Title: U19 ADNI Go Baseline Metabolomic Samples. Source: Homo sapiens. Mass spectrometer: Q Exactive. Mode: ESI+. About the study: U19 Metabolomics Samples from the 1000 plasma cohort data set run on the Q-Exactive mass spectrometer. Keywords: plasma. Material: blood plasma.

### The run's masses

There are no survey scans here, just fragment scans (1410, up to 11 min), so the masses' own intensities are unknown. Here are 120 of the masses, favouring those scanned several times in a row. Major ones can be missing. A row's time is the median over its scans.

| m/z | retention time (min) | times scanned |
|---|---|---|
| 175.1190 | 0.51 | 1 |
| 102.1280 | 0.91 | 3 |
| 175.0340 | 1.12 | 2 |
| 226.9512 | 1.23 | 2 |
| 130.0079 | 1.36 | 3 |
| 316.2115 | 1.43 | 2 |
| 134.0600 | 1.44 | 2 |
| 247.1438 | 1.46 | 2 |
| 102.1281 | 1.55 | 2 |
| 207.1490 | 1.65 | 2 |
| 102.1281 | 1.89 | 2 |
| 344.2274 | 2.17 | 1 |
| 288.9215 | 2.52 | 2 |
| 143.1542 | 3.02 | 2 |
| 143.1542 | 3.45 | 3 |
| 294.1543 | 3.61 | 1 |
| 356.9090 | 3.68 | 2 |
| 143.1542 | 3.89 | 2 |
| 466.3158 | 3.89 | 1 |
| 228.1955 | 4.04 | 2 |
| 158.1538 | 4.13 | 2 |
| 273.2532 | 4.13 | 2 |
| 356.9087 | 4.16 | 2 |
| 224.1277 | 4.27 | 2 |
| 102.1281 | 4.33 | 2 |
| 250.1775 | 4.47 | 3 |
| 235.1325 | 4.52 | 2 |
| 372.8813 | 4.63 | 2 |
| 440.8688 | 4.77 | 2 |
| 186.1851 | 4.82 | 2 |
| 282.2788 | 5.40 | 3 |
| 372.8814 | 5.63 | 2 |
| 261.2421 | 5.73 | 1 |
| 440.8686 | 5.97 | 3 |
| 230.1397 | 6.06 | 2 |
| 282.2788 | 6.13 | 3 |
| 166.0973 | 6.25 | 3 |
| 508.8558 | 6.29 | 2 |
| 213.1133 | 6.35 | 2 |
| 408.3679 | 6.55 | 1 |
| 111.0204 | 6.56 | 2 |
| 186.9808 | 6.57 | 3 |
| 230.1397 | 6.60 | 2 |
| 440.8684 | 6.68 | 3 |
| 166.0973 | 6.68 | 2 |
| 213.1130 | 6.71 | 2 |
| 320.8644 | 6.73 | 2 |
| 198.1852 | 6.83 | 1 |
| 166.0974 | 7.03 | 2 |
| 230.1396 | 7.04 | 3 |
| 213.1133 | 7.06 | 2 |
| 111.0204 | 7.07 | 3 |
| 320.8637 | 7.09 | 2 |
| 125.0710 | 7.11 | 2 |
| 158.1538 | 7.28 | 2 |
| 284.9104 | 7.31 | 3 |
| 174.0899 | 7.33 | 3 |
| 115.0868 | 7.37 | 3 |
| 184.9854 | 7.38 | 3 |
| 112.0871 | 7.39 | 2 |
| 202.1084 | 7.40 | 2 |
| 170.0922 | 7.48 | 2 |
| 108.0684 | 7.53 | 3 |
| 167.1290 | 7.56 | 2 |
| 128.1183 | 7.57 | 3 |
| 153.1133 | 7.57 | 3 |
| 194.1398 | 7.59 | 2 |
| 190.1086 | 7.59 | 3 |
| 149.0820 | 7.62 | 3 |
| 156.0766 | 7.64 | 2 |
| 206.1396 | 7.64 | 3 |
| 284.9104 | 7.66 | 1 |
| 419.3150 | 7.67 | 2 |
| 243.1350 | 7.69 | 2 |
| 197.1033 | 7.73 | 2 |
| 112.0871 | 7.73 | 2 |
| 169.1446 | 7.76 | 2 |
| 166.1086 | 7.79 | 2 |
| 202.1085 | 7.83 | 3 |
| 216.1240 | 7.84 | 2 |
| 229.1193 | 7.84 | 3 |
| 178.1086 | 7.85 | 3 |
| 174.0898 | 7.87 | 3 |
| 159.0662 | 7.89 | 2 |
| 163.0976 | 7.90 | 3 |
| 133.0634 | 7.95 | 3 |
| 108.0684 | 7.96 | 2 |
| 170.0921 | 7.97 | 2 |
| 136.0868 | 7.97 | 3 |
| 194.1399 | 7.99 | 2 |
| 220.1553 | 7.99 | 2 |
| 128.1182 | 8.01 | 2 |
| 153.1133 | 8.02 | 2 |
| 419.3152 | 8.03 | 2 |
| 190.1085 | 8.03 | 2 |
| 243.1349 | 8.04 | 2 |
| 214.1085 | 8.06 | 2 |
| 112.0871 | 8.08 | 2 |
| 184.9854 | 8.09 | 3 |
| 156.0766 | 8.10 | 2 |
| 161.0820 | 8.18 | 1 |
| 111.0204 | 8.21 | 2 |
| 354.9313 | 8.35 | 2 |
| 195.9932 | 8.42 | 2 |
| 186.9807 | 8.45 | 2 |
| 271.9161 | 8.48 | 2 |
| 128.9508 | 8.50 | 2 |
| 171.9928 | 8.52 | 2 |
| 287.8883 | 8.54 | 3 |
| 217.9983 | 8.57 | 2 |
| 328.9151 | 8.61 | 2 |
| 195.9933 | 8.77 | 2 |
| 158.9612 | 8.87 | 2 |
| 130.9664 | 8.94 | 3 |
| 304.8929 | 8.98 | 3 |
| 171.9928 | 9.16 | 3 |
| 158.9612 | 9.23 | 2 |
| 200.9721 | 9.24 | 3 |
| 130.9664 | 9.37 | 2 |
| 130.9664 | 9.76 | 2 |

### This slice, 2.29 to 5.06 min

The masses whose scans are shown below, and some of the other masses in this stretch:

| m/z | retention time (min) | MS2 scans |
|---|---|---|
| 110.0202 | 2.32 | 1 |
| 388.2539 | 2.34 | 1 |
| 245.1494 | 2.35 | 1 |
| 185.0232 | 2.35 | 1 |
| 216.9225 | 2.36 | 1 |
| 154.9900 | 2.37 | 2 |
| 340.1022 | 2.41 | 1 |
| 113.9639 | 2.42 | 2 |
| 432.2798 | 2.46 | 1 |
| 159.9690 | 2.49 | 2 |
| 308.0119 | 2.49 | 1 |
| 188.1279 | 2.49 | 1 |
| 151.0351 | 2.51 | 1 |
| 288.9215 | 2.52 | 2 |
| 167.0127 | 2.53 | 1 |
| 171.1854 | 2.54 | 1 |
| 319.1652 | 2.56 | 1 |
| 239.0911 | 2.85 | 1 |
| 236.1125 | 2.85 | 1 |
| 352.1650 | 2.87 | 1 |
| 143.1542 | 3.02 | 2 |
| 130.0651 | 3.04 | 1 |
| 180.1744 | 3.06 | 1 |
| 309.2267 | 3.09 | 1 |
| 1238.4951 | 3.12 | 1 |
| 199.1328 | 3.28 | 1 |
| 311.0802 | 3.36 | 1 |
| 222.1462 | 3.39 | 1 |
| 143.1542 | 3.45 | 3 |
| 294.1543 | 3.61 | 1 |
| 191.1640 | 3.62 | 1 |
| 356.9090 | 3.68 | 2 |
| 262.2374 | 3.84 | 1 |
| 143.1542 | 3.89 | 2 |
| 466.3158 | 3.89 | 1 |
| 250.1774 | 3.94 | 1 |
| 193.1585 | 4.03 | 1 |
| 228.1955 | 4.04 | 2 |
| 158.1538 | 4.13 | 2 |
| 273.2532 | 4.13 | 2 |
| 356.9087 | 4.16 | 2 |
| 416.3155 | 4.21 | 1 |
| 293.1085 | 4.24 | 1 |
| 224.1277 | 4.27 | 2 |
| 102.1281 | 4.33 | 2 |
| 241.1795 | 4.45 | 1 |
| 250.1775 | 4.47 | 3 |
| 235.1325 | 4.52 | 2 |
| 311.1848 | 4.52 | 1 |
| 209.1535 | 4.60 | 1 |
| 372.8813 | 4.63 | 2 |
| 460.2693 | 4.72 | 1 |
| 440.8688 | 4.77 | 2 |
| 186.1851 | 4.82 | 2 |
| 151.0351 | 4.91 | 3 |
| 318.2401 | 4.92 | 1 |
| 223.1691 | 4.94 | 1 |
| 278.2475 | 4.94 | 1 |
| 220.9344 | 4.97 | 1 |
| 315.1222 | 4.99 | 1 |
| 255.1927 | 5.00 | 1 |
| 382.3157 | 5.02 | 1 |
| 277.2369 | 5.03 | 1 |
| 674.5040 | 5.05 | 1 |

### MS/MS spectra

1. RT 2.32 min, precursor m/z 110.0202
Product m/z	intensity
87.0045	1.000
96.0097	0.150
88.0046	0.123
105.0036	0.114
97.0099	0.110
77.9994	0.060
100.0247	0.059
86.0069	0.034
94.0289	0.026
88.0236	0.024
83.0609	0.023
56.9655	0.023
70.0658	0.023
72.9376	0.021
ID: Reads as inorganic or metal-containing ion. (p = 0.91)

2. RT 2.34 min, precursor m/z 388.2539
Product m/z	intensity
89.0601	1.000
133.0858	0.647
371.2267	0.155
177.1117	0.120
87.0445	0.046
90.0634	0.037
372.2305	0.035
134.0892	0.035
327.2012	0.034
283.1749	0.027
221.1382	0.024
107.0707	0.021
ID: Likely Octaethylene glycol, OCCOCCOCCOCCOCCOCCOCCOCCO (C16H34O9, [M+NH4]+). (p = 0.89). Class: Organooxygen compounds.
Peak assignments: 371.2267 = C16H35O9+ loss of NH3 | 177.1117 = C8H17O4+ (piece *CCOCCOCCOCCO) | 133.0858 = C6H13O3+ (piece *CCOCCOCCO) | 89.0601 = C4H9O2+ (piece *CCOCCO) | 87.0445 = C4H7O2+
Possible structures for C16H34O9 [M+NH4]+ (probability): Octaethylene glycol, OCCOCCOCCOCCOCCOCCOCCOCCO: 89% | other: 11%

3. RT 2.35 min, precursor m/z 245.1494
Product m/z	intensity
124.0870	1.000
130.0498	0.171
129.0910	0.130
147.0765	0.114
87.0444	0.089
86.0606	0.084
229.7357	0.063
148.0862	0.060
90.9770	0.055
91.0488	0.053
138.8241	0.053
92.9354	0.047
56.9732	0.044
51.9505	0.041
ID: Composition C11H21N2O4+; not identified further. A better scan would help confirm this.

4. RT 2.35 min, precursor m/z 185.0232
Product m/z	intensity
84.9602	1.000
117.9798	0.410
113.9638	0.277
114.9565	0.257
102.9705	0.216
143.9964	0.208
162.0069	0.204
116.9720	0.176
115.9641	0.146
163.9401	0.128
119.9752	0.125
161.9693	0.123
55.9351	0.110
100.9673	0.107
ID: Reads as inorganic or metal-containing ion. (p = 0.80)

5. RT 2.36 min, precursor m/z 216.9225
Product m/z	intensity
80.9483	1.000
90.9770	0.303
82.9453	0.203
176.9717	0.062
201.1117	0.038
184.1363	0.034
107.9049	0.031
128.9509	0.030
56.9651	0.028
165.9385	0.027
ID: Likely salt cluster ion: C2O2ClF3Na3+. (p = 0.97)

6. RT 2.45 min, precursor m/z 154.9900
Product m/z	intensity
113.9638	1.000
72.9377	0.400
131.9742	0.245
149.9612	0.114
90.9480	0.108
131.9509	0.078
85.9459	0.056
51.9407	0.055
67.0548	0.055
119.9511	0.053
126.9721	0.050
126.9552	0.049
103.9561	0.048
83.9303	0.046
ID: Reads as inorganic or metal-containing ion. (p = 0.80)

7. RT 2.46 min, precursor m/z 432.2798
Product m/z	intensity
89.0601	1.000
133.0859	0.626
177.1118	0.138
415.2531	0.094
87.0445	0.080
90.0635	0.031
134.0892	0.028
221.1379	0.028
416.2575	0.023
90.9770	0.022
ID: Likely Nonaethylene glycol, OCCOCCOCCOCCOCCOCCOCCOCCOCCO (C18H38O10, [M+NH4]+). (p = 0.87). Class: Organooxygen compounds.
Peak assignments: 415.2531 = C18H39O10+ loss of NH3 | 177.1118 = C8H17O4+ (piece *CCOCCOCCOCCO) | 133.0859 = C6H13O3+ (piece *CCOCCOCCO) | 89.0601 = C4H9O2+ (piece *CCOCCO) | 87.0445 = C4H7O2+
Possible structures for C18H38O10 [M+NH4]+ (probability): Nonaethylene glycol, OCCOCCOCCOCCOCCOCCOCCOCCOCCO: 87% | other: 13%

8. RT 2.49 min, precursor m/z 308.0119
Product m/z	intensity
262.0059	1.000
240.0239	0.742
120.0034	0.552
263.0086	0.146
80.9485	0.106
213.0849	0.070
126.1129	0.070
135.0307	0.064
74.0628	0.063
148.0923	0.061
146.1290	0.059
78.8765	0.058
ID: Neutral losses: CH2O2 to 262.0059.

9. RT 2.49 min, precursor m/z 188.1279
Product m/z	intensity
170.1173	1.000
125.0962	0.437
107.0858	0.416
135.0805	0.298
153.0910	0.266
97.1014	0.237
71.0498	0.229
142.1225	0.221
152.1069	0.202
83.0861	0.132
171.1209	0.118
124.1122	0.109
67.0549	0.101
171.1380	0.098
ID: Tentatively 9-amino-9-oxononanoic acid, NC(=O)CCCCCCCC(=O)O (C9H17NO3, [M+H]+). (p = 0.51). Class: Fatty Acyls.
Peak assignments: 170.1173 = C9H16NO2+ loss of H2O | 153.0910 = C9H13O2+ loss of H2O + NH3 | 152.1069 = C9H14NO+ loss of 2 H2O | 142.1225 = C8H16NO+ loss of CH2O2 | 135.0805 = C9H11O+ loss of 2 H2O + NH3 | 125.0962 = C8H13O+ loss of CH5NO2 | 124.1122 = C8H14N+ loss of CH2O2 + H2O | 107.0858 = C8H11+ | 97.1014 = C7H13+ loss of C2H5NO3 | 83.0861 = C6H11+ | 71.0498 = C4H7O+ | 67.0549 = C5H7+
Possible structures for C9H17NO3 [M+H]+ (probability): 9-amino-9-oxononanoic acid, NC(=O)CCCCCCCC(=O)O: 51% | 8-amino-7-oxononanoic acid, CC(N)C(=O)CCCCCC(=O)O: 7% | 8-amino-2-methyl-8-oxooctanoic acid, CC(CCCCCC(N)=O)C(=O)O: 5% | other: 37%

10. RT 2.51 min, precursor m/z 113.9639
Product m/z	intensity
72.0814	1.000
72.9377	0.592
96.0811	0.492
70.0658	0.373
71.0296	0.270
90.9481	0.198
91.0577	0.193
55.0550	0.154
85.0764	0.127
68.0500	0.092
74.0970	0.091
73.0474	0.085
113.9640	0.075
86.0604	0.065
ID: Likely iron adduct ion: FeC2H4NO+. A better scan would help confirm this. (p = 0.95)

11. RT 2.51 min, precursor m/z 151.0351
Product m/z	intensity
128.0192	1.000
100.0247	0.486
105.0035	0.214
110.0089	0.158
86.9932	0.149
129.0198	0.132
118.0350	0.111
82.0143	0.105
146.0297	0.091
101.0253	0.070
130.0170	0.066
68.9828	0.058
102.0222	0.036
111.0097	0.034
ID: Likely magnesium adduct ion: MgC5H7N2O2+. (p = 0.79)

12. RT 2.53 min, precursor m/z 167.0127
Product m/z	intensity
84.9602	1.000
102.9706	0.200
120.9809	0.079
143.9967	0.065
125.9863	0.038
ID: Reads as inorganic or metal-containing ion. (p = 0.80)

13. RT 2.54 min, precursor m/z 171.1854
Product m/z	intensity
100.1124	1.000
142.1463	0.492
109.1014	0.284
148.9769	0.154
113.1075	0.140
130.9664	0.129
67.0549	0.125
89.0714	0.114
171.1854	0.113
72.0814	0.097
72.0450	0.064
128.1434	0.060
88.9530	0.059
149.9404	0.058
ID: Likely formula C10H22N2 ([M+H]+, ion C10H23N2+). (p = 0.85).
Peak assignments: 171.1854 = C10H23N2+ (precursor) | 128.1434 = C8H18N+ loss of C2H5N | 113.1075 = C6H13N2+ loss of C4H10 | 100.1124 = C6H14N+ loss of C4H9N | 72.0814 = C4H10N+ loss of C6H13N | 67.0549 = C5H7+

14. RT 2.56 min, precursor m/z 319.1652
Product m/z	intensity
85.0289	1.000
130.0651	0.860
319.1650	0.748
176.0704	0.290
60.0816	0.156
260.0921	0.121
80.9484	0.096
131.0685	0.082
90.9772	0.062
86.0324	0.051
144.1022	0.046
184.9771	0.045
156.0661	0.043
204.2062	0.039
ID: Tentatively C[N+](C)(C)CC(CC(=O)[O-])OC(=O)Cc1c[nH]c2ccccc12 (C17H22N2O4, [M+H]+). (p = 0.61). Class: Indoles and derivatives.
Peak assignments: 319.1650 = C17H23N2O4+ (precursor) | 260.0921 = C14H14NO4+ loss of C3H9N | 176.0704 = C10H10NO2+ | 156.0661 = C7H10NO3+ | 144.1022 = C7H14NO2+ | 130.0651 = C9H8N+ | 85.0289 = C4H5O2+ | 60.0816 = C3H10N+
Possible structures for C17H22N2O4 [M+H]+ (probability): C[N+](C)(C)CC(CC(=O)[O-])OC(=O)Cc1c[nH]c2ccccc12: 61% | other: 39%

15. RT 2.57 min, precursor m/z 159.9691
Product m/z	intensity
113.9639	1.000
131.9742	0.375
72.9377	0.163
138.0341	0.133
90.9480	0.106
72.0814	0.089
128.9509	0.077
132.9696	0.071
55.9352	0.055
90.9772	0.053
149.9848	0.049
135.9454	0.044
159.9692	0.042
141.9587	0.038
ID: Reads as inorganic or metal-containing ion. (p = 0.80)

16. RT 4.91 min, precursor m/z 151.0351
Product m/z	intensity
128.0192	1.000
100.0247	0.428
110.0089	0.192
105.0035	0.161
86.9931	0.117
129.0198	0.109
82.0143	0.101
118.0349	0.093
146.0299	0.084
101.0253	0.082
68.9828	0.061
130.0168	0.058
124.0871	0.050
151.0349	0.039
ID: Likely magnesium adduct ion: MgC5H7N2O2+. (p = 0.79)

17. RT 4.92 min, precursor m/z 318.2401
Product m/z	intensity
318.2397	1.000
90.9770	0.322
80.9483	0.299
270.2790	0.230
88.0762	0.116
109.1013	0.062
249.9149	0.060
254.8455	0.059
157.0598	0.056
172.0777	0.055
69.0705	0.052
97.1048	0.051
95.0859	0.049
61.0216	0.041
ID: By mass alone: 109.1013 C8H13+, 95.0859 C7H11+, 88.0762 C4H10NO+.

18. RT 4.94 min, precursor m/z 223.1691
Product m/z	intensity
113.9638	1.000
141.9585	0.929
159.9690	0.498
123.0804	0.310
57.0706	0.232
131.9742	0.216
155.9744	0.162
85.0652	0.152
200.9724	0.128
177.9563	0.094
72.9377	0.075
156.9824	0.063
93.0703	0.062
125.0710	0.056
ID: Likely formula C14H22O2 ([M+H]+, ion C14H23O2+). Much of the strong signal is not assigned to this ion.

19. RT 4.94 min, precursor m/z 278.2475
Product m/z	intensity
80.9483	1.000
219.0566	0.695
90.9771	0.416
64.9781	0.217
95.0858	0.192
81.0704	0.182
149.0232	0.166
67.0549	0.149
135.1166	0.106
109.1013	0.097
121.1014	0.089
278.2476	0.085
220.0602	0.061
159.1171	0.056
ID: Best ion formula, uncertain: C18H32NO+. Much of the strong signal is not assigned to this ion.

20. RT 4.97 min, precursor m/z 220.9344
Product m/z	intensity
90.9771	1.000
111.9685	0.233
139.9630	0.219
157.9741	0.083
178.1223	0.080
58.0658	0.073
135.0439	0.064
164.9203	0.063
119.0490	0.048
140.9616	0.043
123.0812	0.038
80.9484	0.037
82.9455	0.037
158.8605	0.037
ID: Reads as inorganic or metal-containing ion. (p = 0.80)

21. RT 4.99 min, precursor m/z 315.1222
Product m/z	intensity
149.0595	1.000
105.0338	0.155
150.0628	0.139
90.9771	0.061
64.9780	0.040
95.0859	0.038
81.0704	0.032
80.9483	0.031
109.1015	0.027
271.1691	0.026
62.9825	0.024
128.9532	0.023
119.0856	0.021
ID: Likely Diethylene glycol dibenzoate, O=C(OCCOCCOC(=O)c1ccccc1)c1ccccc1 (C18H18O5, [M+H]+). (p = 0.83).
Peak assignments: 149.0595 = C9H9O2+ (piece *CCOC(=O)c1ccccc1) | 105.0338 = C7H5O+ benzoyl
Possible structures for C18H18O5 [M+H]+ (probability): Diethylene glycol dibenzoate, O=C(OCCOCCOC(=O)c1ccccc1)c1ccccc1: 83% | other: 17%

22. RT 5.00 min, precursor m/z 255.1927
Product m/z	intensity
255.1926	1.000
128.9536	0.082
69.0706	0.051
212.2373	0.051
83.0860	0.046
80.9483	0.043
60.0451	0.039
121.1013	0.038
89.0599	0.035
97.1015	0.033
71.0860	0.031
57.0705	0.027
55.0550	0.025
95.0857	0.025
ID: Likely formula C13H28O3 ([M+Na]+, ion C13H28NaO3+). (p = 0.93). Class: Organooxygen compounds. Another ion of the same compound would help confirm this.
Peak assignments: 255.1926 = C13H28NaO3+ (precursor) | 121.1013 = C9H13+ | 97.1015 = C7H13+ | 95.0857 = C7H11+ | 83.0860 = C6H11+ | 71.0860 = C5H11+ | 69.0706 = C5H9+ | 57.0705 = C4H9+ | 55.0550 = C4H7+

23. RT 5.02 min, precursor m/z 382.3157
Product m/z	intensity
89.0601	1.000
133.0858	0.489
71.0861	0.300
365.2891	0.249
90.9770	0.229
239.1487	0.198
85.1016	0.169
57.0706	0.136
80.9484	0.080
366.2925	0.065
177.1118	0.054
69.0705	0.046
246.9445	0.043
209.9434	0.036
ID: Tentatively 3,6,9,12,15-Pentaoxatetracosan-1-ol, CCCCCCCCCOCCOCCOCCOCCOCCO (C19H40O6, [M+NH4]+). (p = 0.52). Class: Organooxygen compounds.
Peak assignments: 365.2891 = C19H41O6+ loss of NH3 | 239.1487 = C10H23O6+ | 177.1118 = C8H17O4+ | 133.0858 = C6H13O3+ | 89.0601 = C4H9O2+ | 85.1016 = C6H13+ | 71.0861 = C5H11+ | 69.0705 = C5H9+ | 57.0706 = C4H9+
Possible structures for C19H40O6 [M+NH4]+ (probability): 3,6,9,12,15-Pentaoxatetracosan-1-ol, CCCCCCCCCOCCOCCOCCOCCOCCO: 52% | CCC(C)CCCCCOCCOCCOCCOCCOCCO: 5% | CC(C)CCCCCCOCCOCCOCCOCCOCCO: 4% | CCCCCC(C)CCOCCOCCOCCOCCOCCO: 4% | CCCCCCC(C)COCCOCCOCCOCCOCCO: 3% | other: 32%

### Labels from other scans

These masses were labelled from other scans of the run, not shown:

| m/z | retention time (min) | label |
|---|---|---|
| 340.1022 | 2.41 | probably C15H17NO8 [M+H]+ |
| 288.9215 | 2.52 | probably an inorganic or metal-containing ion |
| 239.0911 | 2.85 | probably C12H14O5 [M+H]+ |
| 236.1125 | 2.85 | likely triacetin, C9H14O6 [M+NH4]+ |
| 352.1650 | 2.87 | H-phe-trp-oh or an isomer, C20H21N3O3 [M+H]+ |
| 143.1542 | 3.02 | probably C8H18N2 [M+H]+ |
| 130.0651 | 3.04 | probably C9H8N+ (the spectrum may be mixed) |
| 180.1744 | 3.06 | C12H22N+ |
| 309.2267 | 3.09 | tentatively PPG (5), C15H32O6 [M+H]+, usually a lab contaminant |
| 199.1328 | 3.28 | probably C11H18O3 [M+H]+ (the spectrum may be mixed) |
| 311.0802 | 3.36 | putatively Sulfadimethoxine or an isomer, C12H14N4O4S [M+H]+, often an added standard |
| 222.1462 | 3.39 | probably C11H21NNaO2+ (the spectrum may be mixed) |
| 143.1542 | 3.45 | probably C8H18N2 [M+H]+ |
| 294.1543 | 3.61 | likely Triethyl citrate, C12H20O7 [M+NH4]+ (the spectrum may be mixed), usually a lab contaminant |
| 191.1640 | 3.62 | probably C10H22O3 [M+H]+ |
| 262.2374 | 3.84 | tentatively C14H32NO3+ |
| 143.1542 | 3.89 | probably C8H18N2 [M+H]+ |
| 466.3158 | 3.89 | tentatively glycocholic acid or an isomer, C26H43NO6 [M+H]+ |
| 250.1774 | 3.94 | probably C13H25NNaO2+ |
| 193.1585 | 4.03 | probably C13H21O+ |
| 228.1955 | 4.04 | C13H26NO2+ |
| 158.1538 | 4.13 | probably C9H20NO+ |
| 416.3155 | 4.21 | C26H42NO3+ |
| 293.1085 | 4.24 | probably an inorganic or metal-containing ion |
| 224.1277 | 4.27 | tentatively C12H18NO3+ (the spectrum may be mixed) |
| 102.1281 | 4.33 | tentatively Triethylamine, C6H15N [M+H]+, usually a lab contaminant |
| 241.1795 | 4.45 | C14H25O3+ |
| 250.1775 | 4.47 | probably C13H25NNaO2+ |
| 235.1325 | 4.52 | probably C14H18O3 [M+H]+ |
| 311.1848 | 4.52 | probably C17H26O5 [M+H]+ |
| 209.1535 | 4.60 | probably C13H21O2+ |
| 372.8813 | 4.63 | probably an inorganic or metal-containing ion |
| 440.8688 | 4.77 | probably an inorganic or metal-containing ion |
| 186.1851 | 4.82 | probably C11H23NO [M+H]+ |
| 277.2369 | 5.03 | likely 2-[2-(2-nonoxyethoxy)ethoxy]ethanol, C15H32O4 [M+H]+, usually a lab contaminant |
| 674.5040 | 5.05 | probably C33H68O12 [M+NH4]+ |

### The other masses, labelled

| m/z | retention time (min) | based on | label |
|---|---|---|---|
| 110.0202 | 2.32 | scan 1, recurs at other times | probably an inorganic or metal-containing ion (perhaps background, or a peak's tail) |
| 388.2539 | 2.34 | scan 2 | likely Octaethylene glycol, C16H34O9 [M+NH4]+, usually a lab contaminant |
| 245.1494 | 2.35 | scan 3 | probably C11H21N2O4+ |
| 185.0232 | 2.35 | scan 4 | probably an inorganic or metal-containing ion |
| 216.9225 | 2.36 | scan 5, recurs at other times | probably a salt cluster ion (perhaps background, or a peak's tail) |
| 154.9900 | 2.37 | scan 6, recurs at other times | probably an inorganic or metal-containing ion (perhaps background, or a peak's tail) |
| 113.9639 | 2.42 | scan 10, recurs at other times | probably an iron adduct ion (perhaps background, or a peak's tail) |
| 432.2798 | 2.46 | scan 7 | likely Nonaethylene glycol, C18H38O10 [M+NH4]+, usually a lab contaminant |
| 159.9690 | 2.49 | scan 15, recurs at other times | probably an inorganic or metal-containing ion (perhaps background, or a peak's tail) |
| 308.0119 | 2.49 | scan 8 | no label |
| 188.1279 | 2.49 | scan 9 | tentatively 9-amino-9-oxononanoic acid, C9H17NO3 [M+H]+ |
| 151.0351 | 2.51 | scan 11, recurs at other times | probably a magnesium adduct ion (perhaps background, or a peak's tail) |
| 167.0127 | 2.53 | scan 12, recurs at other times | probably an inorganic or metal-containing ion (perhaps background, or a peak's tail) |
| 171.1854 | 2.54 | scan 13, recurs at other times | probably C10H22N2 [M+H]+ (perhaps background, or a peak's tail) |
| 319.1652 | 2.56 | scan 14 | tentatively C[N+](C)(C)CC(CC(=O)[O-])OC(=O)Cc1c[nH]c2ccccc12, C17H22N2O4 [M+H]+ |
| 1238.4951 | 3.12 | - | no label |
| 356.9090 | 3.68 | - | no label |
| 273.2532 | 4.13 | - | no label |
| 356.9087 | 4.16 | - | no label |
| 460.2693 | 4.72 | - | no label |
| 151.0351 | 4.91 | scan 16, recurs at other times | probably a magnesium adduct ion (perhaps background, or a peak's tail) |
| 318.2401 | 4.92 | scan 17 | no label |
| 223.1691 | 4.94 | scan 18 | probably C14H22O2 [M+H]+ (the spectrum may be mixed) |
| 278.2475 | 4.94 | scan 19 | tentatively C18H32NO+ (the spectrum may be mixed) |
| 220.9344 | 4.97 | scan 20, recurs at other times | probably an inorganic or metal-containing ion (perhaps background, or a peak's tail) |
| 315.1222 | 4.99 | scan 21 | likely Diethylene glycol dibenzoate, C18H18O5 [M+H]+, usually a lab contaminant |
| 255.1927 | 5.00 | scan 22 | probably C13H28O3 [M+Na]+ |
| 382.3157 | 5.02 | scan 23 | tentatively 3,6,9,12,15-Pentaoxatetracosan-1-ol, C19H40O6 [M+NH4]+, usually a lab contaminant |